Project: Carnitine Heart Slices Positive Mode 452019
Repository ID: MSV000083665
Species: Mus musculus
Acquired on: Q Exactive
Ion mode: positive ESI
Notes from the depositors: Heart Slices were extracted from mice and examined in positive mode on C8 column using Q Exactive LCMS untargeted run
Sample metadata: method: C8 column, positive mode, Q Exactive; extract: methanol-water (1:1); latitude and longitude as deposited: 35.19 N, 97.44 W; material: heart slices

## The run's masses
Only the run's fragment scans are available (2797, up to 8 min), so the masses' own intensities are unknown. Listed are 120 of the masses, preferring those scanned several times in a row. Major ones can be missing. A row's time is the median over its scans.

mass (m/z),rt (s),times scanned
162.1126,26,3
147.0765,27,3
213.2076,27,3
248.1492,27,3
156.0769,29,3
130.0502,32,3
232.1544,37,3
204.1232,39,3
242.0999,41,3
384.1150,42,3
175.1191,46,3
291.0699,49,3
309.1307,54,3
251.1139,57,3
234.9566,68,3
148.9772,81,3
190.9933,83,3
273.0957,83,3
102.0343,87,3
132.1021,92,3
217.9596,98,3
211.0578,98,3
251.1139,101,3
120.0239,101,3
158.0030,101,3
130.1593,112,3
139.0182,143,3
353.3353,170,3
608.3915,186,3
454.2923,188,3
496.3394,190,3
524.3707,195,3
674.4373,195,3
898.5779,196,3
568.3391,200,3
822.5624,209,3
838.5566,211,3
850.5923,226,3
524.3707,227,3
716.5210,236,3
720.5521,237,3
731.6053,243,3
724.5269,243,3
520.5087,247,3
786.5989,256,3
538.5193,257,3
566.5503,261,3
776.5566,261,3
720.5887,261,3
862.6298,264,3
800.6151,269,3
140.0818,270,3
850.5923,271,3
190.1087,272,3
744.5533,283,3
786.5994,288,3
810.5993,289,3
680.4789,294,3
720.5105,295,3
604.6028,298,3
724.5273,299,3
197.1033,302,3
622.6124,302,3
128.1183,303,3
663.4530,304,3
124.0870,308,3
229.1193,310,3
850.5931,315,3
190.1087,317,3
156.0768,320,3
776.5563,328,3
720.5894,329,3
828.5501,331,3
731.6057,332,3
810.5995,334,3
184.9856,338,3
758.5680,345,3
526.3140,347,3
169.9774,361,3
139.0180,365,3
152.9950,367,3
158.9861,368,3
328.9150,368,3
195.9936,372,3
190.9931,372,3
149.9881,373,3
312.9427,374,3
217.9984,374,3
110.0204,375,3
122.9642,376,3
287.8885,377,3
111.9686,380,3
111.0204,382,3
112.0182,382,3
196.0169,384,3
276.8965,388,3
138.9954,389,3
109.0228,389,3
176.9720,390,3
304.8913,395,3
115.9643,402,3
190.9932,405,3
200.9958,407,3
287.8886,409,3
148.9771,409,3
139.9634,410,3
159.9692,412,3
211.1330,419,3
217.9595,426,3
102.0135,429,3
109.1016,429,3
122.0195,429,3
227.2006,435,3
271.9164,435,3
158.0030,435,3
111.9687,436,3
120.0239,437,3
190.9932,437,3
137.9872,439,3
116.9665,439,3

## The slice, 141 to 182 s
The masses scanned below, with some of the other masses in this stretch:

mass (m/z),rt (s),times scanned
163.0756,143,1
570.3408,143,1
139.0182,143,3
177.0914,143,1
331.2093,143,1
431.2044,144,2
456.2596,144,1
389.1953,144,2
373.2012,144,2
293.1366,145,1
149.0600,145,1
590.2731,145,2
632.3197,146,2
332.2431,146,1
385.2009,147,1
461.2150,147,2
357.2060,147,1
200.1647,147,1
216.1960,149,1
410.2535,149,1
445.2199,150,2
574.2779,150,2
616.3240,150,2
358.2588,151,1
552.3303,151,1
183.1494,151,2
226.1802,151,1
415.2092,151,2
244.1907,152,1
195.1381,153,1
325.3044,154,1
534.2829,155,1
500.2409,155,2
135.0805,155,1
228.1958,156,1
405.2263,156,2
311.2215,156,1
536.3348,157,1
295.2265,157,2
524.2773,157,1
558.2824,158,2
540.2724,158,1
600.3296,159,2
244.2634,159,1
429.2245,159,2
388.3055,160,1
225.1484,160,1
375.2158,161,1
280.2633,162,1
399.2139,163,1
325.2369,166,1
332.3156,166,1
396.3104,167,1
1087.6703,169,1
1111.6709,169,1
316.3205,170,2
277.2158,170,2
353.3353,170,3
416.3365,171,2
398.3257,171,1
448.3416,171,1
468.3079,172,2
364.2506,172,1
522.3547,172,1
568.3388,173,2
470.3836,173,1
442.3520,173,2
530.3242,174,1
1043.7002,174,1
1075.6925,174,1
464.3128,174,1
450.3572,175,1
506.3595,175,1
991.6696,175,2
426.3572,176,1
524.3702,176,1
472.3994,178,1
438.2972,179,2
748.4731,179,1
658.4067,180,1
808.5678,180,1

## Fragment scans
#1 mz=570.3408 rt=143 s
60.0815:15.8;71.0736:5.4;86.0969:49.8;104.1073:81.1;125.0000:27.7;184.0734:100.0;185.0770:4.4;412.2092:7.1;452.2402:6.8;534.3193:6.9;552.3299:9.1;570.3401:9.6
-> Tentatively the lipid LPC 18:1;O3 (C26H52NO10P, [M+H]+). A better scan would help confirm this. Confidence 0.87.
Assigned peaks:
- 60.0815: C3H10N+
- 86.0969: C5H12N+
- 104.1073: C5H14NO+
- 125.0000: C2H6O4P+
- 184.0734: C5H15NO4P+
- 412.2092: C17H35NO8P+
- 534.3193: C26H49NO8P+
- 552.3299: C26H51NO9P+
- 570.3401: C26H53NO10P+ precursor

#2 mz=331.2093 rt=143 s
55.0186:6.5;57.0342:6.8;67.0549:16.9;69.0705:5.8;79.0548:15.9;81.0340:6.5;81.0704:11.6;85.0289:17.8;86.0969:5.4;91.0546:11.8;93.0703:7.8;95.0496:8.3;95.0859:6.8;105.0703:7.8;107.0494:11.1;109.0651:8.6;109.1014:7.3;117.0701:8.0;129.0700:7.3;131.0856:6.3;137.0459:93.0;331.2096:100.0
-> [M+Na]+ of C15H32O6; a weak lead is PPG (5), CC(O)COC(C)COC(C)COC(C)COC(C)CO or something close to it. Another ion of the same compound would help confirm this. Confidence 0.54.
Assigned peaks:
- 55.0186: C3H3O+
- 57.0342: C3H5O+
- 67.0549: C5H7+
- 69.0705: C5H9+
- 79.0548: C6H7+
- 81.0340: C5H5O+
- 81.0704: C6H9+
- 85.0289: C4H5O2+
- 91.0546: C7H7+
- 93.0703: C7H9+
- 95.0496: C6H7O+
- 95.0859: C7H11+
- 105.0703: C8H9+
- 107.0494: C7H7O+
- 109.0651: C7H9O+
- 109.1014: C8H13+
- 117.0701: C9H9+
- 129.0700: C10H9+
- 131.0856: C10H11+
- 137.0459: C4H9O5+
- 331.2096: C15H32NaO6+ precursor

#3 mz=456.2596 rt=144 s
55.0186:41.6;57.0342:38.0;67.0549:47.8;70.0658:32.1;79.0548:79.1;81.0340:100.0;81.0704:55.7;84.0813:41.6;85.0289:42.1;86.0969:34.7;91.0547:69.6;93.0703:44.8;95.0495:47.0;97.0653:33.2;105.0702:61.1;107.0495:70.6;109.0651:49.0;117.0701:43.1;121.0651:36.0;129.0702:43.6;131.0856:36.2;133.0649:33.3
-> Tentative formulas, best first: C23H38NO8+ 0.50. Assuming C23H38NO8+: assigned product ions: 133.0649 C9H9O+, 131.0856 C10H11+, 129.0702 C10H9+, 121.0651 C8H9O+, 117.0701 C9H9+, 109.0651 C7H9O+, 107.0495 C7H7O+, 105.0702 C8H9+, 97.0653 C6H9O+, 95.0495 C6H7O+, 93.0703 C7H9+, 91.0547 C7H7+, 85.0289 C4H5O2+, 81.0704 C6H9+, 81.0340 C5H5O+, 79.0548 C6H7+, 67.0549 C5H7+, 57.0342 C3H5O+, 55.0186 C3H3O+.

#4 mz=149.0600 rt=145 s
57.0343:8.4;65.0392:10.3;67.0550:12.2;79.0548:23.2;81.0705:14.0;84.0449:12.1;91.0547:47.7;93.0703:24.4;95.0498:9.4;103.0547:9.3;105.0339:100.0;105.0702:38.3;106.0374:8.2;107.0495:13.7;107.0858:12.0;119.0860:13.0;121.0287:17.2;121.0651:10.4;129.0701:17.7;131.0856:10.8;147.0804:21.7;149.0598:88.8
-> The ion is C9H9O2+. Confidence 1.00.
Possible structures (probability):
- Ethyl salicylate, CCOC(=O)c1ccccc1O as [M+H-H2O]+ 11%
- Vinyl benzoate, C=COC(=O)c1ccccc1 as [M+H]+ 5%
- 4-ethoxybenzoic acid, CCOc1ccc(C(=O)O)cc1 as [M+H-H2O]+ 3%
- something else 81%
Assigned peaks:
- 57.0343: C3H5O+
- 65.0392: C5H5+
- 67.0550: C5H7+
- 79.0548: C6H7+
- 91.0547: C7H7+
- 93.0703: C7H9+
- 95.0498: C6H7O+
- 103.0547: C8H7+
- 105.0339: C7H5O+
- 105.0702: C8H9+
- 107.0495: C7H7O+
- 121.0287: C7H5O2+
- 121.0651: C8H9O+
- 149.0598: C9H9O2+ precursor

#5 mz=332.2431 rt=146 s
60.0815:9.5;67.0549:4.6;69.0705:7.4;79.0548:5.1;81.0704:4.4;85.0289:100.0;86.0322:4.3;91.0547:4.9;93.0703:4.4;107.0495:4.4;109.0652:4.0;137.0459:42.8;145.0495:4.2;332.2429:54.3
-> CAR 10:0;O, C17H33NO5, [M+H]+; acylcarnitine by its class-specific fragments. The places of the oxygens and of any double bond are not determined.
Assigned peaks:
- 60.0815: C3H10N+
- 67.0549: C5H7+
- 69.0705: C5H9+
- 79.0548: C6H7+
- 81.0704: C6H9+
- 85.0289: C4H5O2+
- 91.0547: C7H7+
- 93.0703: C7H9+
- 107.0495: C7H7O+
- 109.0652: C7H9O+
- 137.0459: C4H9O5+
- 145.0495: C6H9O4+
- 332.2429: C17H34NO5+ precursor

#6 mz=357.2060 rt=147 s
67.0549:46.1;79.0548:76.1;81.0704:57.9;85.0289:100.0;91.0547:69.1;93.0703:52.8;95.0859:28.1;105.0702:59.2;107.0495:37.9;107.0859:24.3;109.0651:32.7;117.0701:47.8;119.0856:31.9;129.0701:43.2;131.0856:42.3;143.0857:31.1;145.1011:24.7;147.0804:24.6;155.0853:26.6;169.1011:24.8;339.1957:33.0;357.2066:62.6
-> The ion is C22H29O4+. Confidence 0.91.
Assigned peaks:
- 67.0549: C5H7+
- 79.0548: C6H7+
- 81.0704: C6H9+
- 85.0289: C4H5O2+
- 91.0547: C7H7+
- 93.0703: C7H9+
- 95.0859: C7H11+
- 105.0702: C8H9+
- 107.0495: C7H7O+
- 107.0859: C8H11+
- 109.0651: C7H9O+
- 117.0701: C9H9+
- 119.0856: C9H11+
- 129.0701: C10H9+
- 131.0856: C10H11+
- 143.0857: C11H11+
- 145.1011: C11H13+
- 147.0804: C10H11O+
- 155.0853: C12H11+
- 169.1011: C13H13+
- 339.1957: C22H27O3+
- 357.2066: C22H29O4+ precursor

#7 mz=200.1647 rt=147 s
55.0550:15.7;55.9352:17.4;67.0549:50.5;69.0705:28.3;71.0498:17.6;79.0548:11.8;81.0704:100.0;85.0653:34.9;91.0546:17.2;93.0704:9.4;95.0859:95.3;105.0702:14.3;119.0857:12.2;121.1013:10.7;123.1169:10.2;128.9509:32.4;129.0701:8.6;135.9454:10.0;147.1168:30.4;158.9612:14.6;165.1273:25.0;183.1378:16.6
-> The ion is C11H22NO2+. Confidence 0.96.
Assigned peaks:
- 55.0550: C4H7+
- 67.0549: C5H7+
- 69.0705: C5H9+
- 71.0498: C4H7O+
- 79.0548: C6H7+
- 81.0704: C6H9+
- 85.0653: C5H9O+
- 91.0546: C7H7+
- 93.0704: C7H9+
- 95.0859: C7H11+
- 105.0702: C8H9+
- 119.0857: C9H11+
- 121.1013: C9H13+
- 123.1169: C9H15+
- 147.1168: C11H15+
- 165.1273: C11H17O+
- 183.1378: C11H19O2+

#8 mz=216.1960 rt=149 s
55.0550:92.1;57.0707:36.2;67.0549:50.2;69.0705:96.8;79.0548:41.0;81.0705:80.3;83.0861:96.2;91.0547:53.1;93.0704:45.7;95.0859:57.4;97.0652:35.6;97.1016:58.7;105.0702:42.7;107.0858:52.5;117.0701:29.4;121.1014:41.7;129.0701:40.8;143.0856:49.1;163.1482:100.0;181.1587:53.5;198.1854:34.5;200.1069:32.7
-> The ion is C12H26NO2+. Confidence 1.00.
Assigned peaks:
- 55.0550: C4H7+
- 57.0707: C4H9+
- 67.0549: C5H7+
- 69.0705: C5H9+
- 79.0548: C6H7+
- 81.0705: C6H9+
- 83.0861: C6H11+
- 91.0547: C7H7+
- 93.0704: C7H9+
- 95.0859: C7H11+
- 97.0652: C6H9O+
- 97.1016: C7H13+
- 105.0702: C8H9+
- 107.0858: C8H11+
- 121.1014: C9H13+
- 163.1482: C12H19+
- 181.1587: C12H21O+
- 198.1854: C12H24NO+

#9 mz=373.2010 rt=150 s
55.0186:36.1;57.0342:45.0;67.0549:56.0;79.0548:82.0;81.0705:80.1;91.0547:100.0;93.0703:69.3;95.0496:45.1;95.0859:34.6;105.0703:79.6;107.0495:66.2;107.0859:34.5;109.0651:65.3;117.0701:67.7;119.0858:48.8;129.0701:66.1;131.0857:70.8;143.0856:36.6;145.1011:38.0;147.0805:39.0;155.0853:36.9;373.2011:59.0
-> Tentative composition C22H29O5+. Confidence 0.72.
Assigned peaks:
- 55.0186: C3H3O+
- 57.0342: C3H5O+
- 67.0549: C5H7+
- 79.0548: C6H7+
- 81.0705: C6H9+
- 91.0547: C7H7+
- 93.0703: C7H9+
- 95.0496: C6H7O+
- 95.0859: C7H11+
- 105.0703: C8H9+
- 107.0495: C7H7O+
- 107.0859: C8H11+
- 109.0651: C7H9O+
- 117.0701: C9H9+
- 119.0858: C9H11+
- 129.0701: C10H9+
- 131.0857: C10H11+
- 143.0856: C11H11+
- 145.1011: C11H13+
- 147.0805: C10H11O+
- 155.0853: C12H11+
- 373.2011: C22H29O5+ precursor

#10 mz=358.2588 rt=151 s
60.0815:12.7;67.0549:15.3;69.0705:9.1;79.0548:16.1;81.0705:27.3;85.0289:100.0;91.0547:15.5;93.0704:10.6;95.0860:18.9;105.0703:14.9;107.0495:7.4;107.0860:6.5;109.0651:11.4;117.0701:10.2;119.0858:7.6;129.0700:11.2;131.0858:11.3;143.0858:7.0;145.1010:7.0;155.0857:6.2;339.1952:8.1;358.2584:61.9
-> Level 3: CAR 12:1;O | C19H35NO5 | [M+H]+.
Assigned peaks:
- 60.0815: C3H10N+
- 67.0549: C5H7+
- 69.0705: C5H9+
- 79.0548: C6H7+
- 81.0705: C6H9+
- 85.0289: C4H5O2+
- 91.0547: C7H7+
- 93.0704: C7H9+
- 95.0860: C7H11+
- 105.0703: C8H9+
- 107.0495: C7H7O+
- 107.0860: C8H11+
- 109.0651: C7H9O+
- 117.0701: C9H9+
- 119.0858: C9H11+
- 129.0700: C10H9+
- 131.0858: C10H11+
- 143.0858: C11H11+
- 145.1010: C11H13+
- 155.0857: C12H11+
- 358.2584: C19H36NO5+ precursor

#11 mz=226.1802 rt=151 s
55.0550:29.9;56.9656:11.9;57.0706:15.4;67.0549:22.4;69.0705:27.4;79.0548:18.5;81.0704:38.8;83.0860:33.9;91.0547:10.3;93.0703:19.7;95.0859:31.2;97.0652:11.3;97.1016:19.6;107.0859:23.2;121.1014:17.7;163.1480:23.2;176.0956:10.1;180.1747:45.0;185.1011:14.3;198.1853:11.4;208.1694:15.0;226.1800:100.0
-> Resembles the [M+H-H2O]+ spectrum of FA 13:1;O2 (m/z 227.1642); the precursor differs by +HN -O. Ion formula C13H24NO2+. Suggests O replaced by NH (such as acid to amide). The scaffold is a hypothesis.
Assigned peaks:
- 55.0550: C4H7+
- 57.0706: C4H9+
- 67.0549: C5H7+
- 69.0705: C5H9+
- 79.0548: C6H7+
- 81.0704: C6H9+
- 83.0860: C6H11+
- 93.0703: C7H9+
- 95.0859: C7H11+
- 97.0652: C6H9O+
- 97.1016: C7H13+
- 107.0859: C8H11+
- 121.1014: C9H13+
- 163.1480: C12H19+
- 180.1747: C12H22N+
- 226.1800: C13H24NO2+ precursor

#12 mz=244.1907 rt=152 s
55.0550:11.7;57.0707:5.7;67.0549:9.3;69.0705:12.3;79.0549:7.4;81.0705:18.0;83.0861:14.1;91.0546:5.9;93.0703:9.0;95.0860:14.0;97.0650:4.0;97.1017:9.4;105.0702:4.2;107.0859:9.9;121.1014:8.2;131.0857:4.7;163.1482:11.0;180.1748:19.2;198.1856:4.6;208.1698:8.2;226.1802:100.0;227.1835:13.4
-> C13H26NO3+; most likely C13H25NO3 as [M+H]+. No structure assigned. Confidence 0.96. Likely class: Fatty Acyls.
Possible structures for C13H25NO3 [M+H]+ (probability):
- 13-amino-13-oxotridecanoic acid, NC(=O)CCCCCCCCCCCC(=O)O (in silico) 21%
- something else 79%
Assigned peaks:
- 55.0550: C4H7+
- 57.0707: C4H9+
- 67.0549: C5H7+
- 69.0705: C5H9+
- 79.0549: C6H7+
- 81.0705: C6H9+
- 83.0861: C6H11+
- 91.0546: C7H7+
- 93.0703: C7H9+
- 95.0860: C7H11+
- 97.0650: C6H9O+
- 97.1017: C7H13+
- 105.0702: C8H9+
- 107.0859: C8H11+
- 121.1014: C9H13+
- 131.0857: C10H11+
- 163.1482: C12H19+
- 180.1748: C12H22N+
- 198.1856: C12H24NO+
- 208.1698: C13H22NO+
- 226.1802: C13H24NO2+

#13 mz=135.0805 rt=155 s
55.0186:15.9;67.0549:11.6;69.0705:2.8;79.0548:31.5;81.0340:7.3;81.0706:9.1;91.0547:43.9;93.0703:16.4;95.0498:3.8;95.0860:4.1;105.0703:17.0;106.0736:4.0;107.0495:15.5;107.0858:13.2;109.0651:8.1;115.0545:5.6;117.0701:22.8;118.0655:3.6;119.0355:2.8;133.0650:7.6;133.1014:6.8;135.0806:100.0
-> The ion is C9H11O+. Confidence 0.99.
Assigned peaks:
- 55.0186: C3H3O+
- 67.0549: C5H7+
- 69.0705: C5H9+
- 79.0548: C6H7+
- 81.0340: C5H5O+
- 81.0706: C6H9+
- 91.0547: C7H7+
- 93.0703: C7H9+
- 95.0498: C6H7O+
- 105.0703: C8H9+
- 107.0495: C7H7O+
- 107.0858: C8H11+
- 109.0651: C7H9O+
- 117.0701: C9H9+
- 135.0806: C9H11O+ precursor

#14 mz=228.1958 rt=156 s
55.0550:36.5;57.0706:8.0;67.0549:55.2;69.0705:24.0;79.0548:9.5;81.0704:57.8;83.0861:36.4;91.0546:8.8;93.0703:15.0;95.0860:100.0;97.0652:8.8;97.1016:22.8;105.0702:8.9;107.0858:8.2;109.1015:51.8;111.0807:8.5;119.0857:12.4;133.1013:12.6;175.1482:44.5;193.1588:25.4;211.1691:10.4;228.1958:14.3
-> Tentative composition C13H26NO2+. Confidence 0.86.
Assigned peaks:
- 55.0550: C4H7+
- 57.0706: C4H9+
- 67.0549: C5H7+
- 69.0705: C5H9+
- 79.0548: C6H7+
- 81.0704: C6H9+
- 83.0861: C6H11+
- 91.0546: C7H7+
- 93.0703: C7H9+
- 95.0860: C7H11+
- 97.0652: C6H9O+
- 97.1016: C7H13+
- 105.0702: C8H9+
- 107.0858: C8H11+
- 109.1015: C8H13+
- 111.0807: C7H11O+
- 119.0857: C9H11+
- 133.1013: C10H13+
- 175.1482: C13H19+
- 193.1588: C13H21O+
- 211.1691: C13H23O2+
- 228.1958: C13H26NO2+ precursor

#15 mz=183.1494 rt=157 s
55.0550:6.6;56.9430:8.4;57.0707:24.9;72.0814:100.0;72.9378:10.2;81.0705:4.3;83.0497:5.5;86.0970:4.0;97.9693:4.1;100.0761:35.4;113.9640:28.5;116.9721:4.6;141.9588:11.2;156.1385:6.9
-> The ion is C10H19N2O+. Confidence 0.92.
Assigned peaks:
- 55.0550: C4H7+
- 57.0707: C4H9+
- 72.0814: C4H10N+
- 81.0705: C6H9+
- 83.0497: C5H7O+
- 86.0970: C5H12N+
- 100.0761: C5H10NO+
- 156.1385: C9H18NO+

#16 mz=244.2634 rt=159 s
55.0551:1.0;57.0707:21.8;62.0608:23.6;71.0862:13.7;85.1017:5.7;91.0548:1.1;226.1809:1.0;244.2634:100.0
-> C15H34NO+; most likely C15H33NO as [M+H]+. No structure assigned. Confidence 0.98.
Possible structures for C15H33NO [M+H]+ (probability):
- 2-(tridecan-2-ylamino)ethanol, CCCCCCCCCCCC(C)NCCO 16%
- something else 84%
Assigned peaks:
- 55.0551: C4H7+
- 57.0707: C4H9+
- 62.0608: C2H8NO+
- 71.0862: C5H11+
- 85.1017: C6H13+
- 244.2634: C15H34NO+ precursor

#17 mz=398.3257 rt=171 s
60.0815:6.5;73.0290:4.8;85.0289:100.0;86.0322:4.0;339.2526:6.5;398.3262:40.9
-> Lipid: CAR 16:1 (C23H43NO4, [M+H]+).
Assigned peaks:
- 60.0815: C3H10N+
- 73.0290: C3H5O2+
- 85.0289: C4H5O2+
- 398.3262: C23H44NO4+ precursor

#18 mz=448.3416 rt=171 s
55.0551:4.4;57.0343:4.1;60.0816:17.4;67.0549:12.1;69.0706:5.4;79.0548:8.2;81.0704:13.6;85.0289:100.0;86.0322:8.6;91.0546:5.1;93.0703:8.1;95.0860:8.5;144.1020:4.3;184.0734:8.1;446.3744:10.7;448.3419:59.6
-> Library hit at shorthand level: CAR 20:4 | C27H45NO4 | [M+H]+. (acylcarnitine).
Assigned peaks:
- 55.0551: C4H7+
- 57.0343: C3H5O+
- 60.0816: C3H10N+
- 67.0549: C5H7+
- 69.0706: C5H9+
- 79.0548: C6H7+
- 81.0704: C6H9+
- 85.0289: C4H5O2+
- 91.0546: C7H7+
- 93.0703: C7H9+
- 95.0860: C7H11+
- 144.1020: C7H14NO2+
- 448.3419: C27H46NO4+ precursor

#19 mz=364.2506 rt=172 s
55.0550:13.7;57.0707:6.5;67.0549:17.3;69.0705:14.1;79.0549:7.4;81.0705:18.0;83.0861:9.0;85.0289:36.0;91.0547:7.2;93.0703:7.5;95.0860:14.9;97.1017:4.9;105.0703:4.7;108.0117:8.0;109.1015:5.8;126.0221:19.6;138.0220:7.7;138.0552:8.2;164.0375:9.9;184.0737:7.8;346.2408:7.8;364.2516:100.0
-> Formula only (level 4): C18H37NO4S, [M+H]+.
Assigned peaks:
- 55.0550: C4H7+
- 57.0707: C4H9+
- 67.0549: C5H7+
- 69.0705: C5H9+
- 79.0549: C6H7+
- 81.0705: C6H9+
- 83.0861: C6H11+
- 85.0289: C4H5O2+
- 91.0547: C7H7+
- 93.0703: C7H9+
- 95.0860: C7H11+
- 97.1017: C7H13+
- 105.0703: C8H9+
- 108.0117: C2H6NO2S+
- 109.1015: C8H13+
- 126.0221: C2H8NO3S+
- 138.0220: C3H8NO3S+
- 138.0552: C7H8NO2+
- 164.0375: C5H10NO3S+
- 346.2408: C18H36NO3S+
- 364.2516: C18H38NO4S+ precursor

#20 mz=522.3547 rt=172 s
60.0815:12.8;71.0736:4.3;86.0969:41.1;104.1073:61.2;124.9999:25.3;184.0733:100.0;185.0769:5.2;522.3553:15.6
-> lysophosphatidylcholine; LPC 18:1; C26H52NO7P; [M+H]+.
Assigned peaks:
- 60.0815: C3H10N+
- 86.0969: C5H12N+
- 104.1073: C5H14NO+
- 124.9999: C2H6O4P+
- 184.0733: C5H15NO4P+
- 522.3553: C26H53NO7P+ precursor

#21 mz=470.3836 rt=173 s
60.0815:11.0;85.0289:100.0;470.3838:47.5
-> Lipid: CAR 20:1;O (C27H51NO5, [M+H]+).
Assigned peaks:
- 60.0815: C3H10N+
- 85.0289: C4H5O2+
- 470.3838: C27H52NO5+ precursor

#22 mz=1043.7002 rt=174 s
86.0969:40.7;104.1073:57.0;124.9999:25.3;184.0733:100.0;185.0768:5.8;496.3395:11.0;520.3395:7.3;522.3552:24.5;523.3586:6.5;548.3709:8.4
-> Appears at about the same time as scan 20, and the two masses fit one molecule, C26H52NO7P, as [M+H]+ there and [2M+H]+ here. The ion is then C52H105N2O14P2+.
Assigned peaks:
- 86.0969: C5H12N+
- 104.1073: C5H14NO+
- 124.9999: C2H6O4P+
- 184.0733: C5H15NO4P+

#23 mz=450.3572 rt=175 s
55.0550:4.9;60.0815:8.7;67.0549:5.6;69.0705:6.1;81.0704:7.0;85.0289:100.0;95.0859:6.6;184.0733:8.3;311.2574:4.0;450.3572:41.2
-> CAR 20:3, C27H47NO4, [M+H]+; acylcarnitine by its class-specific fragments.
Assigned peaks:
- 55.0550: C4H7+
- 60.0815: C3H10N+
- 67.0549: C5H7+
- 69.0705: C5H9+
- 81.0704: C6H9+
- 85.0289: C4H5O2+
- 95.0859: C7H11+
- 450.3572: C27H48NO4+ precursor

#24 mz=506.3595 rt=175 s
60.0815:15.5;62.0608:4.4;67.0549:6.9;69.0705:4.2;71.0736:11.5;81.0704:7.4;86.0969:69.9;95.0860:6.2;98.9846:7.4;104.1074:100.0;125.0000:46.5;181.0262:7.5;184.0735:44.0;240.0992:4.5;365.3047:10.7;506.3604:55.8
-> C26H53NO6P+; most likely C26H52NO6P as [M+H]+. No structure assigned. Confidence 0.93. Likely class: Glycerophospholipids.
Assigned peaks:
- 60.0815: C3H10N+
- 62.0608: C2H8NO+
- 67.0549: C5H7+
- 69.0705: C5H9+
- 81.0704: C6H9+
- 86.0969: C5H12N+
- 95.0860: C7H11+
- 98.9846: H4O4P+
- 104.1074: C5H14NO+
- 125.0000: C2H6O4P+
- 181.0262: C5H10O5P+
- 184.0735: C5H15NO4P+
- 365.3047: C23H41O3+
- 506.3604: C26H53NO6P+ precursor

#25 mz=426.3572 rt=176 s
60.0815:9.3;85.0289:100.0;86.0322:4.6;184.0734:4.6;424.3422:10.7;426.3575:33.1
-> The ion is C25H48NO4+. Confidence 1.00. Likely class: Fatty Acyls.
Assigned peaks:
- 60.0815: C3H10N+
- 85.0289: C4H5O2+
- 426.3575: C25H48NO4+ precursor

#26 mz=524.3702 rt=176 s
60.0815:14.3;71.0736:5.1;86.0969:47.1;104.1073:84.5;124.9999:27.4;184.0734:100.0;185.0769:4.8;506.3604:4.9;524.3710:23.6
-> Level 3: LPC 18:0 | C26H54NO7P | [M+H]+.
Assigned peaks:
- 60.0815: C3H10N+
- 86.0969: C5H12N+
- 104.1073: C5H14NO+
- 124.9999: C2H6O4P+
- 184.0734: C5H15NO4P+
- 506.3604: C26H53NO6P+
- 524.3710: C26H55NO7P+ precursor

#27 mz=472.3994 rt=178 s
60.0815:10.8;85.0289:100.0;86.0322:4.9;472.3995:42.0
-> Fragments are those of a acylcarnitine. Mass fits CAR 20:0;O, C27H53NO5, as [M+H]+. Only the carbons, unsaturation and extra oxygens of the chain are known.
Assigned peaks:
- 60.0815: C3H10N+
- 85.0289: C4H5O2+
- 472.3995: C27H54NO5+ precursor

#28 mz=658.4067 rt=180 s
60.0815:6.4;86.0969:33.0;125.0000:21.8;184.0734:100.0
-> The ion is C32H62NNaO9P+. Confidence 0.92. Likely class: Glycerophospholipids. Another ion of the same compound would help confirm this.
Assigned peaks:
- 60.0815: C3H10N+
- 86.0969: C5H12N+

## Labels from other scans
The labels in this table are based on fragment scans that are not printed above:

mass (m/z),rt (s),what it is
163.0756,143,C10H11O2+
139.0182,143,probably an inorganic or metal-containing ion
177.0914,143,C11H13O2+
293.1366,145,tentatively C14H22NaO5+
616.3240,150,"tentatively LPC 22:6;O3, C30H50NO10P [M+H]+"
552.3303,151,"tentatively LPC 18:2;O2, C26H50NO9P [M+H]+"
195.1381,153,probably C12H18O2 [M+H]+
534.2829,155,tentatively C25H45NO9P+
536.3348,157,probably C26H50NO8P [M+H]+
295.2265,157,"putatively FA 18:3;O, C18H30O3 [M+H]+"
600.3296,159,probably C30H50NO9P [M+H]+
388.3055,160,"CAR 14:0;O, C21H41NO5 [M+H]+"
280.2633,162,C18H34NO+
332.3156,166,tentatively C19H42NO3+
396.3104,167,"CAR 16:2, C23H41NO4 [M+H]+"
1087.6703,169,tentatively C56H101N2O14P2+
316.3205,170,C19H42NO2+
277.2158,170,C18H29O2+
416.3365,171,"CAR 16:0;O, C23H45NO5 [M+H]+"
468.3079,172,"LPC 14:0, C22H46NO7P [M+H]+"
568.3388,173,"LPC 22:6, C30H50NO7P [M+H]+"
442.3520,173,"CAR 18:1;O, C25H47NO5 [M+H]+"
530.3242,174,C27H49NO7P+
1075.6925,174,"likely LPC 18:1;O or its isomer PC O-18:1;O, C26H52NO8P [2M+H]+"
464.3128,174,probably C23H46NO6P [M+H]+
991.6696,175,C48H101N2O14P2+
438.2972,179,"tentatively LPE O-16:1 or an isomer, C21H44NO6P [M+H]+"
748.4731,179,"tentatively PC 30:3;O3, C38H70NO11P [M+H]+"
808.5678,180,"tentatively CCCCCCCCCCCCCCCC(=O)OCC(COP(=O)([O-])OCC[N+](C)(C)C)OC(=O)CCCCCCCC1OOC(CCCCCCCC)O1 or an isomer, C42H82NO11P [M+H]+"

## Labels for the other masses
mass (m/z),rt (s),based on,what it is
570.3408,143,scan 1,"tentatively LPC 18:1;O3, C26H52NO10P [M+H]+"
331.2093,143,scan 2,"tentatively PPG (5) or an isomer, C15H32O6 [M+Na]+, usually a lab contaminant"
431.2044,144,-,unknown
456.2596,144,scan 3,unknown
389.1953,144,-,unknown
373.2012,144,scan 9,tentatively C22H29O5+
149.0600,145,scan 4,C9H9O2+
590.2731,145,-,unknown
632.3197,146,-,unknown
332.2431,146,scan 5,"CAR 10:0;O, C17H33NO5 [M+H]+"
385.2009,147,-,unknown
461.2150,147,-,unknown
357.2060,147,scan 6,C22H29O4+
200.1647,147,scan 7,C11H22NO2+
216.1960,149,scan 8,C12H26NO2+
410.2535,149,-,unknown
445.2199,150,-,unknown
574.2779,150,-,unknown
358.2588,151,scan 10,"CAR 12:1;O, C19H35NO5 [M+H]+"
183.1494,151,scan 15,C10H19N2O+
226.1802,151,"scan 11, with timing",probably [M+H-H2O]+ of the molecule that gives 244.1907 (C13H25NO3)
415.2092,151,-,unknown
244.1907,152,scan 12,probably C13H25NO3 [M+H]+
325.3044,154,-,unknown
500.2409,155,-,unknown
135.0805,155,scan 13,C9H11O+
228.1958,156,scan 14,tentatively C13H26NO2+
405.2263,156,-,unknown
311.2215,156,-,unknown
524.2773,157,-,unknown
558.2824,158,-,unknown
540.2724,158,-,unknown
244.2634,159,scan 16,probably C15H33NO [M+H]+
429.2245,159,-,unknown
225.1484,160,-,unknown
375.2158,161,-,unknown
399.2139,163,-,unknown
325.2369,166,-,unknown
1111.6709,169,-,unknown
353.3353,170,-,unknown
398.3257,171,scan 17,"CAR 16:1, C23H43NO4 [M+H]+"
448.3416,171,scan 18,"putatively CAR 20:4, C27H45NO4 [M+H]+"
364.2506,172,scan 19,probably C18H37NO4S [M+H]+
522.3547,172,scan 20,"LPC 18:1, C26H52NO7P [M+H]+"
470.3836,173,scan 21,"CAR 20:1;O, C27H51NO5 [M+H]+"
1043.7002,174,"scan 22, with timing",probably [2M+H]+ of the molecule that gives 522.3547 (LPC 18:1)
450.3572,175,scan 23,"CAR 20:3, C27H47NO4 [M+H]+"
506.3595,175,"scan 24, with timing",probably [M+H-H2O]+ of the molecule that gives 524.3702 (LPC 18:0)
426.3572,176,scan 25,C25H48NO4+
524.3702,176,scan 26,"LPC 18:0, C26H54NO7P [M+H]+"
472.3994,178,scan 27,"CAR 20:0;O, C27H53NO5 [M+H]+"
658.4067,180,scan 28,probably C32H62NNaO9P+

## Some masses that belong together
- At 152 s, 2 masses probably come from one molecule, C13H25NO3: 244.1907 [M+H]+ and 226.1802 [M+H-H2O]+.
- At 172 s, 2 masses probably come from one molecule, LPC 18:1 (C26H52NO7P): 522.3547 [M+H]+ and 1043.7002 [2M+H]+.
- At 176 s, 2 masses probably come from one molecule, LPC 18:0 (C26H54NO7P): 524.3702 [M+H]+ and 506.3595 [M+H-H2O]+.